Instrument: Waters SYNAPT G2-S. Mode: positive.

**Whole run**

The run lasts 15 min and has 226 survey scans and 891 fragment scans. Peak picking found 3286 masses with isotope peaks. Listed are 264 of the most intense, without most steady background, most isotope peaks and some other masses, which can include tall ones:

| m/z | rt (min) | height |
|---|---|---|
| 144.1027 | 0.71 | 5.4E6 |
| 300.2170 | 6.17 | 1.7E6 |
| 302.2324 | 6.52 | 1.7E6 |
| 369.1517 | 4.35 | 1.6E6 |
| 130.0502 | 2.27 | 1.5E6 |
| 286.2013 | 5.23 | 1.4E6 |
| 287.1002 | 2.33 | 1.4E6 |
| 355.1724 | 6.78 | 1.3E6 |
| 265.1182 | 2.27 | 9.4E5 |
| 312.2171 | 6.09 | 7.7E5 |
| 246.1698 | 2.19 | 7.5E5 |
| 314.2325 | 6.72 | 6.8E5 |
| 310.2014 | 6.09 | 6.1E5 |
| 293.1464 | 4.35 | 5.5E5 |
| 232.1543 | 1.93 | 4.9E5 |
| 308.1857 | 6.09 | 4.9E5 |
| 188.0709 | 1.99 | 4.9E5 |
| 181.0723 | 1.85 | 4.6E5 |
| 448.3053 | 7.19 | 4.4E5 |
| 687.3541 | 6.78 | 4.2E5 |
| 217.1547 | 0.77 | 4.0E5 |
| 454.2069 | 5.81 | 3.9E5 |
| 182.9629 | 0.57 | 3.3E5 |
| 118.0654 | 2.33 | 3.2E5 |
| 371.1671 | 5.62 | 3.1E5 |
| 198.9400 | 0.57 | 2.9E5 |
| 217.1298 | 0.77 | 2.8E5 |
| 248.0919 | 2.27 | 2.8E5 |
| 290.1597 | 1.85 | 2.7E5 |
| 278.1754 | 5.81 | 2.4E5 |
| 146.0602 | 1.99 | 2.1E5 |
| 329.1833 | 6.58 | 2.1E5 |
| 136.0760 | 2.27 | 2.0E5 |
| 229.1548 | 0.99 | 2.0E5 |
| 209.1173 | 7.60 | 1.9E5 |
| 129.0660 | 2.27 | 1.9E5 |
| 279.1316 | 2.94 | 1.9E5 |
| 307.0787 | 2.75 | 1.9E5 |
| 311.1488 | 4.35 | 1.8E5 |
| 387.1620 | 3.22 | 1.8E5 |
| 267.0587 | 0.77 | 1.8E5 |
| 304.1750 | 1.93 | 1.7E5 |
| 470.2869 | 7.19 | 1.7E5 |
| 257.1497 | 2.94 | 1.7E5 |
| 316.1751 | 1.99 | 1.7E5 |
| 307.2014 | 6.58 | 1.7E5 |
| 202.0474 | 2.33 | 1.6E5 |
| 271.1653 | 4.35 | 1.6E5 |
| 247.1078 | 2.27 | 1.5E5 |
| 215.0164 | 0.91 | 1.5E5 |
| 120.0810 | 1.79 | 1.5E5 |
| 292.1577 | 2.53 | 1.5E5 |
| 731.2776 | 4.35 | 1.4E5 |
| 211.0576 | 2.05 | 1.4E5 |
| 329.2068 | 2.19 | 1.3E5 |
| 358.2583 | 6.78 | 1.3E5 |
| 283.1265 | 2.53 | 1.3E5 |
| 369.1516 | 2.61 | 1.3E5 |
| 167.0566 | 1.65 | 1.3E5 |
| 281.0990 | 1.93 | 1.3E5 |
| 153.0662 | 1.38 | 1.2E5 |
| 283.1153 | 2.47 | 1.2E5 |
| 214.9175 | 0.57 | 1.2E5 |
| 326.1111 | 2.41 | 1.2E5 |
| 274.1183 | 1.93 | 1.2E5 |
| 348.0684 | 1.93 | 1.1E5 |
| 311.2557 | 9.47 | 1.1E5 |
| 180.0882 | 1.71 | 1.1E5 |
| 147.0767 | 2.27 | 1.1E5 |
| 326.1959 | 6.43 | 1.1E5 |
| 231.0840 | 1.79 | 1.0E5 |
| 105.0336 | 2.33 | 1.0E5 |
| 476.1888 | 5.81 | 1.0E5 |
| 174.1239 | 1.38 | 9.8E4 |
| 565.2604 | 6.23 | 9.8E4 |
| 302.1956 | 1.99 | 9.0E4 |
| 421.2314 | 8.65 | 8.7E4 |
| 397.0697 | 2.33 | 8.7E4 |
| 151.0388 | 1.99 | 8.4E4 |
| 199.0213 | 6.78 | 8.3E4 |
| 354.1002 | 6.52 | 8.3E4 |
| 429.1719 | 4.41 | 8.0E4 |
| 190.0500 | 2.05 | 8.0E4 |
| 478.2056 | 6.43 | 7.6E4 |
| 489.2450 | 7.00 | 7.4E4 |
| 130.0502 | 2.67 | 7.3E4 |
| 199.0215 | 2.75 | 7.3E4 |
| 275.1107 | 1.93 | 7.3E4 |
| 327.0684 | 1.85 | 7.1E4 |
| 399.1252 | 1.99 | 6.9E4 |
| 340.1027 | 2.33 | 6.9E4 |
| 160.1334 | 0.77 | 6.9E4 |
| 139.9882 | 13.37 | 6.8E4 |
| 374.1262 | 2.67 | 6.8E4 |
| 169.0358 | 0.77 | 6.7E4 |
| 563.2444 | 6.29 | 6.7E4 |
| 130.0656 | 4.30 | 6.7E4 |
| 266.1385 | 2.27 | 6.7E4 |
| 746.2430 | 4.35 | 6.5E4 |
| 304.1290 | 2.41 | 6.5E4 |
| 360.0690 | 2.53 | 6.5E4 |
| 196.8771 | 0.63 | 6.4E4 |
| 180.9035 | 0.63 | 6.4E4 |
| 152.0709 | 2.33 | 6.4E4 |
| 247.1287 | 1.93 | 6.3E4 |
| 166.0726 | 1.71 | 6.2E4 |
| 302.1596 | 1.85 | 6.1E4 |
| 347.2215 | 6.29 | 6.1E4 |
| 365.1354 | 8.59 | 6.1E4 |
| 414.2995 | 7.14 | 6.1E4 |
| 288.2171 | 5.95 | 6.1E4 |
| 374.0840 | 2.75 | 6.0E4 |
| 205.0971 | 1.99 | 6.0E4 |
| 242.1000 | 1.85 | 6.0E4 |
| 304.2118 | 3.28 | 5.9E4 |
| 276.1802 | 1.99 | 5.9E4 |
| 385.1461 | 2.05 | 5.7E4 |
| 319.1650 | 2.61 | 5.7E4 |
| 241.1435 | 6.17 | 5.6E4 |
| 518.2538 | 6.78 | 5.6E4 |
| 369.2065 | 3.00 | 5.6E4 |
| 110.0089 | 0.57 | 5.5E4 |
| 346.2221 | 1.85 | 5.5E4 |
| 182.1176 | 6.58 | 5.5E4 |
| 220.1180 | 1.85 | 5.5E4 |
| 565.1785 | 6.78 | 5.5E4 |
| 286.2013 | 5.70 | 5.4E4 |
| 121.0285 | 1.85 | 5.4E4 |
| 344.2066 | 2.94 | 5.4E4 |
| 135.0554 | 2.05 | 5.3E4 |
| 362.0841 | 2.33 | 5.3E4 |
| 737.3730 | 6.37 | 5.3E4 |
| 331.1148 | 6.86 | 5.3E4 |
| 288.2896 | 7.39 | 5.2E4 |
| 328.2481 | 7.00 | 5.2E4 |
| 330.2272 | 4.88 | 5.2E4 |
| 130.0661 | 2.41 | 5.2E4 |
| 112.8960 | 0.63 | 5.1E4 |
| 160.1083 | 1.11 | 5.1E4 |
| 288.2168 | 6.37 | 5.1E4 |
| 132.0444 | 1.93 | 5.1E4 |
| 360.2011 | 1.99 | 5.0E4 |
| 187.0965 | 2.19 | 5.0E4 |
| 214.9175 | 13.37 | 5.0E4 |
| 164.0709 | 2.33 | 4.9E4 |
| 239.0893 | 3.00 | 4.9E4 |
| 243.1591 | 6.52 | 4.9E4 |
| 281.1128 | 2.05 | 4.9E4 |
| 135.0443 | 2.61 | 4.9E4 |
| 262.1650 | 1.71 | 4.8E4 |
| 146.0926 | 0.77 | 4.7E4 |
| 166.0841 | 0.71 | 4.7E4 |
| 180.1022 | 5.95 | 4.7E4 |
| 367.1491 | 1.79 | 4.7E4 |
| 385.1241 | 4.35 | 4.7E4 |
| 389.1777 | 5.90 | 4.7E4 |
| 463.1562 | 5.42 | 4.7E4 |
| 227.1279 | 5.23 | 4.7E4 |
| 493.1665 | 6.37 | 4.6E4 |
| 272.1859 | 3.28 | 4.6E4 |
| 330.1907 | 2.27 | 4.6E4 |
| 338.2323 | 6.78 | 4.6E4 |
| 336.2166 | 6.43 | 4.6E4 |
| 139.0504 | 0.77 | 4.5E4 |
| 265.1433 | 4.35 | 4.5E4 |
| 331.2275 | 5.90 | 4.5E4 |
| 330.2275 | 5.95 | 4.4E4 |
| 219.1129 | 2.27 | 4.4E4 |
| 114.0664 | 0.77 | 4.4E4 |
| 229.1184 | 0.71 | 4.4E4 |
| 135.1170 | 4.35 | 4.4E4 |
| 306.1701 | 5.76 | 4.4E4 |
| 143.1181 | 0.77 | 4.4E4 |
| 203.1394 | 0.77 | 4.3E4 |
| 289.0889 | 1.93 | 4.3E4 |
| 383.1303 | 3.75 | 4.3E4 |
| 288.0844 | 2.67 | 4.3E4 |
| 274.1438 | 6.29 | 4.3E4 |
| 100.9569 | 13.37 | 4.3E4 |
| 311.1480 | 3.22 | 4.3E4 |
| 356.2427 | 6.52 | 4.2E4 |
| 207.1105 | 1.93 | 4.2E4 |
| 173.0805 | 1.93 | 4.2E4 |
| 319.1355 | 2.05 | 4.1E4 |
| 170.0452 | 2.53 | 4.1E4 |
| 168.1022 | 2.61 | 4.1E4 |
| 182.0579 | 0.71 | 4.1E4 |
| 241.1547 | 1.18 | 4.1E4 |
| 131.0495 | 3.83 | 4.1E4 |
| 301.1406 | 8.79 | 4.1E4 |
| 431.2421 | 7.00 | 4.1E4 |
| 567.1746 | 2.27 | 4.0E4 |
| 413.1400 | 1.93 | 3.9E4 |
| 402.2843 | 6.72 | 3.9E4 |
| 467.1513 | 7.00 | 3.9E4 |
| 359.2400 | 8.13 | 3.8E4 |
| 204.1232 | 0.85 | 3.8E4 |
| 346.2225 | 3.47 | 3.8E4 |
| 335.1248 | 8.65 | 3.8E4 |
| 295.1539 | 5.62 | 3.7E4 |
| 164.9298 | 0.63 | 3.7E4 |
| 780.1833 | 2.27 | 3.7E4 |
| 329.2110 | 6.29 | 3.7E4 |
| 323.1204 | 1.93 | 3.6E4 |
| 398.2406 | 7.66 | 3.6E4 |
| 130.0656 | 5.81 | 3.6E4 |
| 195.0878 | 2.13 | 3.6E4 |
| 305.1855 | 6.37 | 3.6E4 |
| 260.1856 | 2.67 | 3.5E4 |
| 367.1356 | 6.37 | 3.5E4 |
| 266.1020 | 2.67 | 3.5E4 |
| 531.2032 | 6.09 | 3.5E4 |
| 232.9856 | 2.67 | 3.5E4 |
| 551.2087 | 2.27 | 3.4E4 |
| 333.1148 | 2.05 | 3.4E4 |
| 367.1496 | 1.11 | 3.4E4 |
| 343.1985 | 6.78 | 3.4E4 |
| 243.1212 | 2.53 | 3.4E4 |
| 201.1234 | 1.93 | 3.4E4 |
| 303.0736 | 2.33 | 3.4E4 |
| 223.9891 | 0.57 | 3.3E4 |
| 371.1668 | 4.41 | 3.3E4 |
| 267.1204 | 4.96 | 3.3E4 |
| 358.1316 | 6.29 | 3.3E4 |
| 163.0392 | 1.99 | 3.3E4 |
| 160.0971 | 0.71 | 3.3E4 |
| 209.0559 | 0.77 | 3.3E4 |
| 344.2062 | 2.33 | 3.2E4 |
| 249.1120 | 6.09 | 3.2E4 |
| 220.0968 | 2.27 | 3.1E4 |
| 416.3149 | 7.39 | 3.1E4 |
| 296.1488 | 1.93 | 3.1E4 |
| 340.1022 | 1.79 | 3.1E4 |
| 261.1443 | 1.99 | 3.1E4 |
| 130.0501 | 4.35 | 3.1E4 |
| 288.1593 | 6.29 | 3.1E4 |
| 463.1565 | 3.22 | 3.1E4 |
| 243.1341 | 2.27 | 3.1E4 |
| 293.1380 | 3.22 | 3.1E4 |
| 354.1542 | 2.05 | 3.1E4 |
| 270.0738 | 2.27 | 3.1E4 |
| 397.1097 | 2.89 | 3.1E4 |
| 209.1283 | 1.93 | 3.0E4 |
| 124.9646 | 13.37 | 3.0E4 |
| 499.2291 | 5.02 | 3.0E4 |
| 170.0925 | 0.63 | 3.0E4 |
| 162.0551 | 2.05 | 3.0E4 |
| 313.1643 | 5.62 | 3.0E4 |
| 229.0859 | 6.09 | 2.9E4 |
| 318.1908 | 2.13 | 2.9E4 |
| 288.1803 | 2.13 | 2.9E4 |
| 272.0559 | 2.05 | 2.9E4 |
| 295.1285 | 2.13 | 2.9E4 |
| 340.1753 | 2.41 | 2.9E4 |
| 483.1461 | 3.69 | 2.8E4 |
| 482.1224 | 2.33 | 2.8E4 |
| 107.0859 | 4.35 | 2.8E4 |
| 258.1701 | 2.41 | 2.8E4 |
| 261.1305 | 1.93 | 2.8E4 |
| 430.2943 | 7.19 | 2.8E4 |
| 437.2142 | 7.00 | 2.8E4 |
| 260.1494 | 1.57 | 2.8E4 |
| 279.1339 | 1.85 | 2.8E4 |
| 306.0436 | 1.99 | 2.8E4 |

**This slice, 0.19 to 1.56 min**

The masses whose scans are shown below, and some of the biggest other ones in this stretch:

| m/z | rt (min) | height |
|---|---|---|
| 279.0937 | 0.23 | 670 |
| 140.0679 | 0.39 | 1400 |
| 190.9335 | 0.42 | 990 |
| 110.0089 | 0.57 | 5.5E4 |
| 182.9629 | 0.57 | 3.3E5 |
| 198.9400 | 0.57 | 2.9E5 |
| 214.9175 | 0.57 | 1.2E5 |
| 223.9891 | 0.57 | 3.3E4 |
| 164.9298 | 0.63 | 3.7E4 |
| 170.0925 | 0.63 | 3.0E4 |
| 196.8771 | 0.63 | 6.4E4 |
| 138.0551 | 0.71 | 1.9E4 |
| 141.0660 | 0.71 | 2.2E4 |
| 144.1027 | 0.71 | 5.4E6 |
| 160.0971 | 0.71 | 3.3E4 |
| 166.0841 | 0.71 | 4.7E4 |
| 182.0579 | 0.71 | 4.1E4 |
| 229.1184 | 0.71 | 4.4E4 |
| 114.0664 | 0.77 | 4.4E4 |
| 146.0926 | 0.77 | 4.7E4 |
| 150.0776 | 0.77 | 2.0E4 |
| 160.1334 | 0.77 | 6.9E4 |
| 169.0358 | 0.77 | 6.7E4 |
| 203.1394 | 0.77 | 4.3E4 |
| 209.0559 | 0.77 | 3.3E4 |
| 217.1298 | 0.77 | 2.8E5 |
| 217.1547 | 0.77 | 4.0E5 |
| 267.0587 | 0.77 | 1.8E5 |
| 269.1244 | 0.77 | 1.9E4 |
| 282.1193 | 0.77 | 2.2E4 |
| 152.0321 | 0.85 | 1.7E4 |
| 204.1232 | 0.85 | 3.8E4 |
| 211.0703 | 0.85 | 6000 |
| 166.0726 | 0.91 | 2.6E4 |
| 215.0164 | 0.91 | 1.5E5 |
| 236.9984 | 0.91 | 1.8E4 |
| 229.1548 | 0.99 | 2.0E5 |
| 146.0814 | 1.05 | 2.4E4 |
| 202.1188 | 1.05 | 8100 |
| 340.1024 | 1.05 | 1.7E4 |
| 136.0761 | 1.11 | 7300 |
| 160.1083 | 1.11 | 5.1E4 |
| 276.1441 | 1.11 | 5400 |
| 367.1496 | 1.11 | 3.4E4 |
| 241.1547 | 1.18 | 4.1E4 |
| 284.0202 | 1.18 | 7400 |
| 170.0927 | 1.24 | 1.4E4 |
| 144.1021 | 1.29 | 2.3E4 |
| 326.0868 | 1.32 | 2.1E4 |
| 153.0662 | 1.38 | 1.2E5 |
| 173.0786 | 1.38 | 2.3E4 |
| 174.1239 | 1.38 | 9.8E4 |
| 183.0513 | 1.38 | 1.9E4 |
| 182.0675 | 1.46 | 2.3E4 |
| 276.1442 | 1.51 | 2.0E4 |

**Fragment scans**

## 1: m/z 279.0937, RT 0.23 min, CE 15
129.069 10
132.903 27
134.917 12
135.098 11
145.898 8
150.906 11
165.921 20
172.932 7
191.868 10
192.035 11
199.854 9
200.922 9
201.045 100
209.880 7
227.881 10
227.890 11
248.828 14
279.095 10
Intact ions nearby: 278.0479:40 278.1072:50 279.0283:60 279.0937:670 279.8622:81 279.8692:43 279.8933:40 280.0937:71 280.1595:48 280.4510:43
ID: Tentative composition C18H16OP+. Much of the strong signal is not assigned to this ion.

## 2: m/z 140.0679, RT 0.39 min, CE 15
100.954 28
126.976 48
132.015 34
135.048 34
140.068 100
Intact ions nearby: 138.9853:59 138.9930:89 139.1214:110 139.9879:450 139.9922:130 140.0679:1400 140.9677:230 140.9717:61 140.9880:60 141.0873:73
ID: Tentative composition C5H11NNaO2+. Another ion of the same compound would help confirm this. Much of the strong signal is not assigned to this ion.

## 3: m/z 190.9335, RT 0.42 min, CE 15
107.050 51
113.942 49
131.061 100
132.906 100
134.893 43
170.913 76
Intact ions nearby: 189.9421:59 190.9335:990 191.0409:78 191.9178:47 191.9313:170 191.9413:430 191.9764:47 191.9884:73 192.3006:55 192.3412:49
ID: Reads as inorganic or metal-containing ion. A better scan would help confirm this. Confidence 0.78.

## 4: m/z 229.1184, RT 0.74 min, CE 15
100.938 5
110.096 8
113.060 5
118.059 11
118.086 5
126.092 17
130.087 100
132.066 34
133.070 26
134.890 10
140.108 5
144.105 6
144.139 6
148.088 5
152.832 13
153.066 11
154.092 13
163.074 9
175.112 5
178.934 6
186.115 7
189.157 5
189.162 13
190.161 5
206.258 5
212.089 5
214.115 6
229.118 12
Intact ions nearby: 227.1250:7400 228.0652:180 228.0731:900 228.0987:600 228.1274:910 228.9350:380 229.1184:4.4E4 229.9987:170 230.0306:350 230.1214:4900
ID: Tentative composition C10H17N2O4+. Confidence 0.54.
Peak assignments:
229.118 C10H17N2O4+ precursor
153.066 C7H9N2O2+ (loss of C3H8O2)
140.108 C8H14NO+ (loss of C2H3NO3)
132.066 C5H10NO3+ (loss of C5H7NO)
130.087 C6H12NO2+ (loss of C4H5NO2)
126.092 C7H12NO+
118.086 C5H12NO2+
113.060 C6H9O2+
110.096 C7H12N+

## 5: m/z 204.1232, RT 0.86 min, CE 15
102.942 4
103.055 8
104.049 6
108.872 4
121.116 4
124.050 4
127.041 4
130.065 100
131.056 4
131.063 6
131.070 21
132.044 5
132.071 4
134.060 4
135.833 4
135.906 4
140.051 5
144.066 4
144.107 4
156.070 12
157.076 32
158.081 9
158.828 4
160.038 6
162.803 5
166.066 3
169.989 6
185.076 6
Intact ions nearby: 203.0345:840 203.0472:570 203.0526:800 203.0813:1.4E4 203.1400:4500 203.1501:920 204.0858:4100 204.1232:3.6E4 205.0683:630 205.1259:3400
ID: Tentative composition C9H18NO4+.

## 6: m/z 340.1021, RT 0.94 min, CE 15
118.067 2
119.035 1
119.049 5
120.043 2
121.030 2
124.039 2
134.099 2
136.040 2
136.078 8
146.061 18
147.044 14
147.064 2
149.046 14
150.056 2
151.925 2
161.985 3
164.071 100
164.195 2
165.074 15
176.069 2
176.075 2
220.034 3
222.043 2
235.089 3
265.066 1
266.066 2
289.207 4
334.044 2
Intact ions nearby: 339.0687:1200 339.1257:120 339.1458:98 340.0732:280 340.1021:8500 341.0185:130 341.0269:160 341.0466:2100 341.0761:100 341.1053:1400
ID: Ion C15H18NO8+, likely [M+H]+ of C15H17NO8; structure open. Confidence 0.83.
Peak assignments:
164.071 C9H10NO2+
147.044 C9H7O2+
146.061 C9H8NO+
119.049 C8H7O+

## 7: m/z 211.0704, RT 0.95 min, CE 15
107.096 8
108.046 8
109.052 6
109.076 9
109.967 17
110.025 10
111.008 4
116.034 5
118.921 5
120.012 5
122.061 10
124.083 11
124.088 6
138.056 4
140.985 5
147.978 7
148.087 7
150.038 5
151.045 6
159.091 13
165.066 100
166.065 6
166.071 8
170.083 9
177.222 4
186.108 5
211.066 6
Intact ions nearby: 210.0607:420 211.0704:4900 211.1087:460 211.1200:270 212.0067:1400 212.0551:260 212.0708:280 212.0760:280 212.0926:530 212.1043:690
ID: Tentatively 2-[(1-methyl-6-oxopyridine-3-carbonyl)amino]acetic acid, Cn1cc(C(=O)NCC(=O)O)ccc1=O (C9H10N2O4, [M+H]+). A better scan would help confirm this. Confidence 0.58.
Peak assignments:
165.066 C8H9N2O2+ (loss of CH2O2)
138.056 C7H8NO2+ (loss of C2H3NO2)
122.061 C7H8NO+ (loss of C2H3NO3)
116.034 C4H6NO3+ (loss of C5H5NO)
111.008 C5H3O3+
110.025 C5H4NO2+
109.076 C6H9N2+
108.046 C6H6NO+
Possible structures for C9H10N2O4 [M+H]+ (probability):
2-[(1-methyl-6-oxopyridine-3-carbonyl)amino]acetic acid, Cn1cc(C(=O)NCC(=O)O)ccc1=O: 0.58
something else: 0.42

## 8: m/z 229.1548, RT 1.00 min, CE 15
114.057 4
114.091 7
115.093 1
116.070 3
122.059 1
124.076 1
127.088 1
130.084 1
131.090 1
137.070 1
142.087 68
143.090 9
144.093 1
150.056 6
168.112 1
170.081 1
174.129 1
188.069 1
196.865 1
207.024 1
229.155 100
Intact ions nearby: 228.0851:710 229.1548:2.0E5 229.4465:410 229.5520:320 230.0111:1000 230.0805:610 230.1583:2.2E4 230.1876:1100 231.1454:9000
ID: Tentatively Tmap, CC(C(=O)N1CCCC1C(=O)[O-])[N+](C)(C)C (C11H21N2O3, [M]+). Confidence 0.67.
Peak assignments:
229.155 C11H21N2O3+ precursor
142.087 C7H12NO2+ (loss of C4H9NO)
116.070 C5H10NO2+
114.091 C6H12NO+
Possible structures (probability):
Tmap, CC(C(=O)N1CCCC1C(=O)[O-])[N+](C)(C)C as [M]+: 0.67
C[N+](C)(C)CCC(=O)N1CCCC1C(=O)O as [M]+ (in silico): 0.03
something else: 0.30

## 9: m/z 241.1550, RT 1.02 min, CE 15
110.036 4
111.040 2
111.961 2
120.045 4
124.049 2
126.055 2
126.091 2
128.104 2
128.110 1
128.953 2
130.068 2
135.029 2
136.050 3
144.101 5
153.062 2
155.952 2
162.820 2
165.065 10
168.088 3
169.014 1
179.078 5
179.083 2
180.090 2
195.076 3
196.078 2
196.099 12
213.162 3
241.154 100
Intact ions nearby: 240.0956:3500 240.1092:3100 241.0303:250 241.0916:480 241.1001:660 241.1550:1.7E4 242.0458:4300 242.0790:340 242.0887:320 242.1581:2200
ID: Tentative composition C12H21N2O3+. A better scan would help confirm this.

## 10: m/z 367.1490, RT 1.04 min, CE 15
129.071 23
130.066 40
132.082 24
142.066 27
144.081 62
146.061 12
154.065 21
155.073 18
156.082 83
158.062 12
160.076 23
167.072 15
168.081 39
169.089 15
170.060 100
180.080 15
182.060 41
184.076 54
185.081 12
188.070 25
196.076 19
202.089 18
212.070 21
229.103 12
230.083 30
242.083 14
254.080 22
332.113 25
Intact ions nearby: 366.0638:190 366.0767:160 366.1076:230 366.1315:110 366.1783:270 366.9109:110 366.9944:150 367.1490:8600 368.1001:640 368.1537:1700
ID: Possibly a dimer of the ion at 184.076. Mass differences fit H2O + NH3 to 332.113. Small ions: 156.082 C11H10N+, 144.081 C10H10N+, 142.066 C10H8N+, 132.082 C9H10N+, 130.066 C9H8N+, 129.071 C10H9+. Ranked ion formulas (unconfirmed): C17H23N2O7+ 0.39. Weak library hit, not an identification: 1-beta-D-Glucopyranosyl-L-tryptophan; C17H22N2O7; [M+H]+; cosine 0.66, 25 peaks.

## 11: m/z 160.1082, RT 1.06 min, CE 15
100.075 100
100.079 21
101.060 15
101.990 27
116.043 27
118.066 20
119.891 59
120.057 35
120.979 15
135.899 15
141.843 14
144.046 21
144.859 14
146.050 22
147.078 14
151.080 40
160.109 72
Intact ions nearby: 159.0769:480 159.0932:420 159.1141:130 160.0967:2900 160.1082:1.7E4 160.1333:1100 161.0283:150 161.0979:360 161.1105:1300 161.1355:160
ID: Tentative composition C6H14N3O2+. A better scan would help confirm this.

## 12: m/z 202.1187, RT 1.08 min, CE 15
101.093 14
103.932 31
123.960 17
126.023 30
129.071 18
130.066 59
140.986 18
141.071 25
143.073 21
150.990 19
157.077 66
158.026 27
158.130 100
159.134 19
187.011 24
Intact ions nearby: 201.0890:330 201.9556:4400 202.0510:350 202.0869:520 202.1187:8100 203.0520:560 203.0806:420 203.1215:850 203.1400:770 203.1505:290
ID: Mass differences fit CO2 to 158.130.

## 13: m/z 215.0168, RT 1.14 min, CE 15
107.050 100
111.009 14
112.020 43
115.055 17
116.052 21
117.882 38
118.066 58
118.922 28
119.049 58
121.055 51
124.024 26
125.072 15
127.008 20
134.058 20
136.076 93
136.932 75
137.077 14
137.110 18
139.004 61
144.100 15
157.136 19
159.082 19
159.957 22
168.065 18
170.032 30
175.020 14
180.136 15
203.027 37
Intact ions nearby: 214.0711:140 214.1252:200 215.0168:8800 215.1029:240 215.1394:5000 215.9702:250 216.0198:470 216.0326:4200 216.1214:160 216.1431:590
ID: Unknown.

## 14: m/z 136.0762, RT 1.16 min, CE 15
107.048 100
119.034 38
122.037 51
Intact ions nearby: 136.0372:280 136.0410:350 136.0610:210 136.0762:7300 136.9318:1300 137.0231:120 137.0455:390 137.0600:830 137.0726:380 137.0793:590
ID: Composition C8H10NO+; not identified further. A better scan would help confirm this. Confidence 0.96.
Peak assignments:
107.048 C7H7O+ (loss of CH3N)

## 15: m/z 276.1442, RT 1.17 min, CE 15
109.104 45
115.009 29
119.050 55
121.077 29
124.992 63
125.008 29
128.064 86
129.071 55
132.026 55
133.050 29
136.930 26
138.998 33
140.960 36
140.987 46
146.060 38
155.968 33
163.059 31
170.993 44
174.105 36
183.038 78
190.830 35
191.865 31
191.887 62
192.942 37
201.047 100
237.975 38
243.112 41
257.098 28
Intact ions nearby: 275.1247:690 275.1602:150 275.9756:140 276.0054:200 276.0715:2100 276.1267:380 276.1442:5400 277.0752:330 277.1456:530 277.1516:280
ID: Small ions: 129.071 C10H9+.

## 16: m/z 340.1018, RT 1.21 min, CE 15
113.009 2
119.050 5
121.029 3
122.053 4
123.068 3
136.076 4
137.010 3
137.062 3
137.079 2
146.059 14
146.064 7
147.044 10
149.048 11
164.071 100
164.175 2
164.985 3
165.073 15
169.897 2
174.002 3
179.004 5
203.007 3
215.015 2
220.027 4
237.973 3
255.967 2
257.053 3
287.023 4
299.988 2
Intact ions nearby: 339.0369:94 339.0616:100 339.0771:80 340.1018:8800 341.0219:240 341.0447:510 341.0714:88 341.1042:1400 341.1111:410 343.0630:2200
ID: Ion C15H18NO8+, likely [M+H]+ of C15H17NO8; structure open. Confidence 0.81.
Peak assignments:
164.071 C9H10NO2+
147.044 C9H7O2+
136.076 C8H10NO+
119.050 C8H7O+

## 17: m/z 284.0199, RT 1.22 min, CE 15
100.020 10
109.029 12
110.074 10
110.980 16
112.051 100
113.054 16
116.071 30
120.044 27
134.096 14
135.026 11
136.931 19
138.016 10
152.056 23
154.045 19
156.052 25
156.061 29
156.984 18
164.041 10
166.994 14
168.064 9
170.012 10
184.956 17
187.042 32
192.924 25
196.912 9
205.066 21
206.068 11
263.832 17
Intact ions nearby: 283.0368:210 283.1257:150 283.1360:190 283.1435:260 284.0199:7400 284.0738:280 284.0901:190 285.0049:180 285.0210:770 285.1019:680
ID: Tentative composition C9H11NNaO6S+. Another ion of the same compound would help confirm this. Confidence 0.75.
Peak assignments:
187.042 C8H11O3S+ (loss of CNNaO3)
170.012 C3H8NO5S+
168.064 C6H11NNaO3+
166.994 C5H4NaO5+
138.016 C4H5NNaO3+
135.026 C8H7S+
120.044 C7H6NO+
116.071 C5H10NO2+
109.029 C6H5O2+

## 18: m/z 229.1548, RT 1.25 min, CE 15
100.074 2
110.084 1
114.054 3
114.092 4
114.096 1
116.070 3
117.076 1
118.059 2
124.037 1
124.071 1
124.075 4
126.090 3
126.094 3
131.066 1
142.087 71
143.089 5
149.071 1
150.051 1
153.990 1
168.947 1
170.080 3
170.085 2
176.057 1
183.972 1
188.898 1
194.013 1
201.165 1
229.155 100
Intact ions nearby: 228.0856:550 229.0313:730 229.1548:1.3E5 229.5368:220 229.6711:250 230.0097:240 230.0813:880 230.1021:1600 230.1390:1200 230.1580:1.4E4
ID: Tentatively Tmap, CC(C(=O)N1CCCC1C(=O)[O-])[N+](C)(C)C (C11H21N2O3, [M]+). Confidence 0.65.
Peak assignments:
229.155 C11H21N2O3+ precursor
142.087 C7H12NO2+ (loss of C4H9NO)
126.090 C7H12NO+
124.075 C7H10NO+
116.070 C5H10NO2+
114.092 C6H12NO+
Possible structures (probability):
Tmap, CC(C(=O)N1CCCC1C(=O)[O-])[N+](C)(C)C as [M]+: 0.65
C[N+](C)(C)CCC(=O)N1CCCC1C(=O)O as [M]+ (in silico): 0.03
something else: 0.32

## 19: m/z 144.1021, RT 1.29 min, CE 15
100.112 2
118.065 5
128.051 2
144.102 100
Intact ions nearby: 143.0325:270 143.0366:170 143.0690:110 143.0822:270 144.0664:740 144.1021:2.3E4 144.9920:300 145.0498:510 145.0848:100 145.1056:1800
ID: Tentative composition C7H14NO2+.

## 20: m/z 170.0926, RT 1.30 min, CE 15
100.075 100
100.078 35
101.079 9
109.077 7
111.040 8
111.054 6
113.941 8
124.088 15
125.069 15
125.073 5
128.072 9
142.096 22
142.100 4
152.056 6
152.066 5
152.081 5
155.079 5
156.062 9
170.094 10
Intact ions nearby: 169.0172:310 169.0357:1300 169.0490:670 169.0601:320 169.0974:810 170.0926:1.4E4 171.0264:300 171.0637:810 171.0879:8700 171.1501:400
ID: Ion C7H12N3O2+, likely [M+H]+ of C7H11N3O2; structure open. A better scan would help confirm this. Confidence 0.89.
Peak assignments:
170.094 C7H12N3O2+ precursor
152.081 C7H10N3O+ (loss of H2O)
128.072 C6H10NO2+ (loss of CH2N2)
124.088 C6H10N3+ (loss of CH2O2)
111.054 C5H7N2O+ (loss of C2H5NO)
109.077 C6H9N2+ (loss of CH3NO2)
100.075 C5H10NO+ (loss of C2H2N2O)
Possible structures for C7H11N3O2 [M+H]+ (probability):
c1nc(CN2CCOCC2)no1 (in silico): 0.07
1-(1,2,4-oxadiazol-3-ylmethyl)pyrrolidin-3-ol, OC1CCN(Cc2ncon2)C1: 0.04
something else: 0.89

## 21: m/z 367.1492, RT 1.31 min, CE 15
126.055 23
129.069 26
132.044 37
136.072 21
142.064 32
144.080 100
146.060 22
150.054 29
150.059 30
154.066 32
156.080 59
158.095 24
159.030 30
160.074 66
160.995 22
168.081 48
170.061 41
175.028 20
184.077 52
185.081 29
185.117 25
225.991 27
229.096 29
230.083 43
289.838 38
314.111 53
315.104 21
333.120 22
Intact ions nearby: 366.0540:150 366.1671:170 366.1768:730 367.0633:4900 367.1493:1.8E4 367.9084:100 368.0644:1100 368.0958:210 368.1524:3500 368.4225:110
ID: Possibly a dimer of the ion at 184.077. Ranked ion formulas (unconfirmed): C17H23N2O7+ 0.54. The first would be C17H22N2O7 as [M+H]+. Assuming C17H23N2O7+: peaks explained: 230.083 C13H12NO3+, 229.096 C13H13N2O2+, 185.117 C10H17O3+, 185.081 C9H13O4+, 184.077 C12H10NO+, 170.061 C11H8NO+, 168.081 C12H10N+, 159.030 C6H7O5+, 156.080 C11H10N+, 154.066 C11H8N+, 146.060 C9H8NO+, 144.080 C10H10N+, 142.064 C10H8N+, 132.044 C8H6NO+, 129.069 C10H9+, 126.055 C6H8NO2+.

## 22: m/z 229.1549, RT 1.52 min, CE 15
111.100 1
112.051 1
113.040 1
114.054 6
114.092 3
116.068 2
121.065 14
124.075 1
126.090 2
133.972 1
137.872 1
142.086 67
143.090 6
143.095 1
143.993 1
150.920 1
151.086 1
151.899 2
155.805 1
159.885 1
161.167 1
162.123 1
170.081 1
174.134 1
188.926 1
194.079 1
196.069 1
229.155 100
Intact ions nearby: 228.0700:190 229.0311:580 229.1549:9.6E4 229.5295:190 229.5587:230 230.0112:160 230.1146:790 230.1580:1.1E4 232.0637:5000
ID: Tentatively Tmap, CC(C(=O)N1CCCC1C(=O)[O-])[N+](C)(C)C (C11H21N2O3, [M]+). Confidence 0.65.
Peak assignments:
229.155 C11H21N2O3+ precursor
142.086 C7H12NO2+ (loss of C4H9NO)
121.065 C8H9O+
114.092 C6H12NO+
114.054 C5H8NO2+
Possible structures (probability):
Tmap, CC(C(=O)N1CCCC1C(=O)[O-])[N+](C)(C)C as [M]+: 0.65
C[N+](C)(C)CCC(=O)N1CCCC1C(=O)O as [M]+ (in silico): 0.03
something else: 0.32

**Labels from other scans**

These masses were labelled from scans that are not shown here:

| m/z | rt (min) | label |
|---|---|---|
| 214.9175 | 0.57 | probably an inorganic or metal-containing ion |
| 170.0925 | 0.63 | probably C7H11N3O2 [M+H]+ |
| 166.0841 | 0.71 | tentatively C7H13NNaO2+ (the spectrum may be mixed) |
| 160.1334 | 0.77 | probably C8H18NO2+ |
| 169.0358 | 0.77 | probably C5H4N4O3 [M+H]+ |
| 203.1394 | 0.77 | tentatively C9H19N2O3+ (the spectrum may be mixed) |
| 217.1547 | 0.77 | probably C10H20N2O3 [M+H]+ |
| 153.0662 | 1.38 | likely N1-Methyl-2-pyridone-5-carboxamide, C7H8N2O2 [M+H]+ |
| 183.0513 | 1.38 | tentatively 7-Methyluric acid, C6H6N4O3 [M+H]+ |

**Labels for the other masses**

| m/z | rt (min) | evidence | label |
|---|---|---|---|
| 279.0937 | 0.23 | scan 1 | tentatively C18H16OP+ (the spectrum may be mixed) |
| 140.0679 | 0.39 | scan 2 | tentatively C5H11NNaO2+ (the spectrum may be mixed) |
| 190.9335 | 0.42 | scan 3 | probably an inorganic or metal-containing ion |
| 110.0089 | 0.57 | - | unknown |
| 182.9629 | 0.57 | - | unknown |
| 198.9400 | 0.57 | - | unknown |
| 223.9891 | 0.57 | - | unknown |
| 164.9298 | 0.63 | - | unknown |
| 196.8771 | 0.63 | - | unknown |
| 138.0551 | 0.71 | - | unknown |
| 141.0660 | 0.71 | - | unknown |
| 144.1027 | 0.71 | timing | probably [M+H]+ of the molecule that gives 166.0841 (tentatively C7H13NO2) |
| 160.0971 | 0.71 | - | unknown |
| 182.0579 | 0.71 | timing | probably [M+K]+ of the molecule that gives 166.0841 (tentatively C7H13NO2) |
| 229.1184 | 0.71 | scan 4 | tentatively C10H17N2O4+ |
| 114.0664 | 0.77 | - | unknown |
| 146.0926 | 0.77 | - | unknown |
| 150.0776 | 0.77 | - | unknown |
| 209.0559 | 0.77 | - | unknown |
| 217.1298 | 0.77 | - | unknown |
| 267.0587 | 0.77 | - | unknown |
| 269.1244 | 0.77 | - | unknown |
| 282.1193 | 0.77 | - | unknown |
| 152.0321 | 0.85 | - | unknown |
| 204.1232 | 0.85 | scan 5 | tentatively C9H18NO4+ |
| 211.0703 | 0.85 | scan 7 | tentatively 2-[(1-methyl-6-oxopyridine-3-carbonyl)amino]acetic acid, C9H10N2O4 [M+H]+ |
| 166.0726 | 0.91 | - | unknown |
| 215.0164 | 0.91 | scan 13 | unknown |
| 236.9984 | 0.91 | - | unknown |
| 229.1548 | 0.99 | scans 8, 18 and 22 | tentatively Tmap, C11H21N2O3 [M]+ |
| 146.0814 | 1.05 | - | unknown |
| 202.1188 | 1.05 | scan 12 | unknown |
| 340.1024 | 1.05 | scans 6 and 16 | probably C15H17NO8 [M+H]+ |
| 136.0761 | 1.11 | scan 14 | probably C8H10NO+ |
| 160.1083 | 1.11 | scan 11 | tentatively C6H14N3O2+ |
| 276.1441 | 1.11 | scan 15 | unknown |
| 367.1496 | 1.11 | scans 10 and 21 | unknown |
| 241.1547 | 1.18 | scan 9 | tentatively C12H21N2O3+ |
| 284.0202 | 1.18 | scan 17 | tentatively C9H11NNaO6S+ |
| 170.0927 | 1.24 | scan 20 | probably C7H11N3O2 [M+H]+ |
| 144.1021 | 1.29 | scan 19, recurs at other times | tentatively C7H14NO2+ (perhaps background, or a peak's tail) |
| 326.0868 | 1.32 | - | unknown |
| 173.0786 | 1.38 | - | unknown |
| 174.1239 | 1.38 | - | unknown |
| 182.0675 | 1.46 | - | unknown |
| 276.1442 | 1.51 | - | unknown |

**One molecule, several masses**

- At 0.71 min, 3 masses probably come from one molecule, C7H13NO2: 166.0841 [M+Na]+, 144.1027 [M+H]+ and 182.0579 [M+K]+.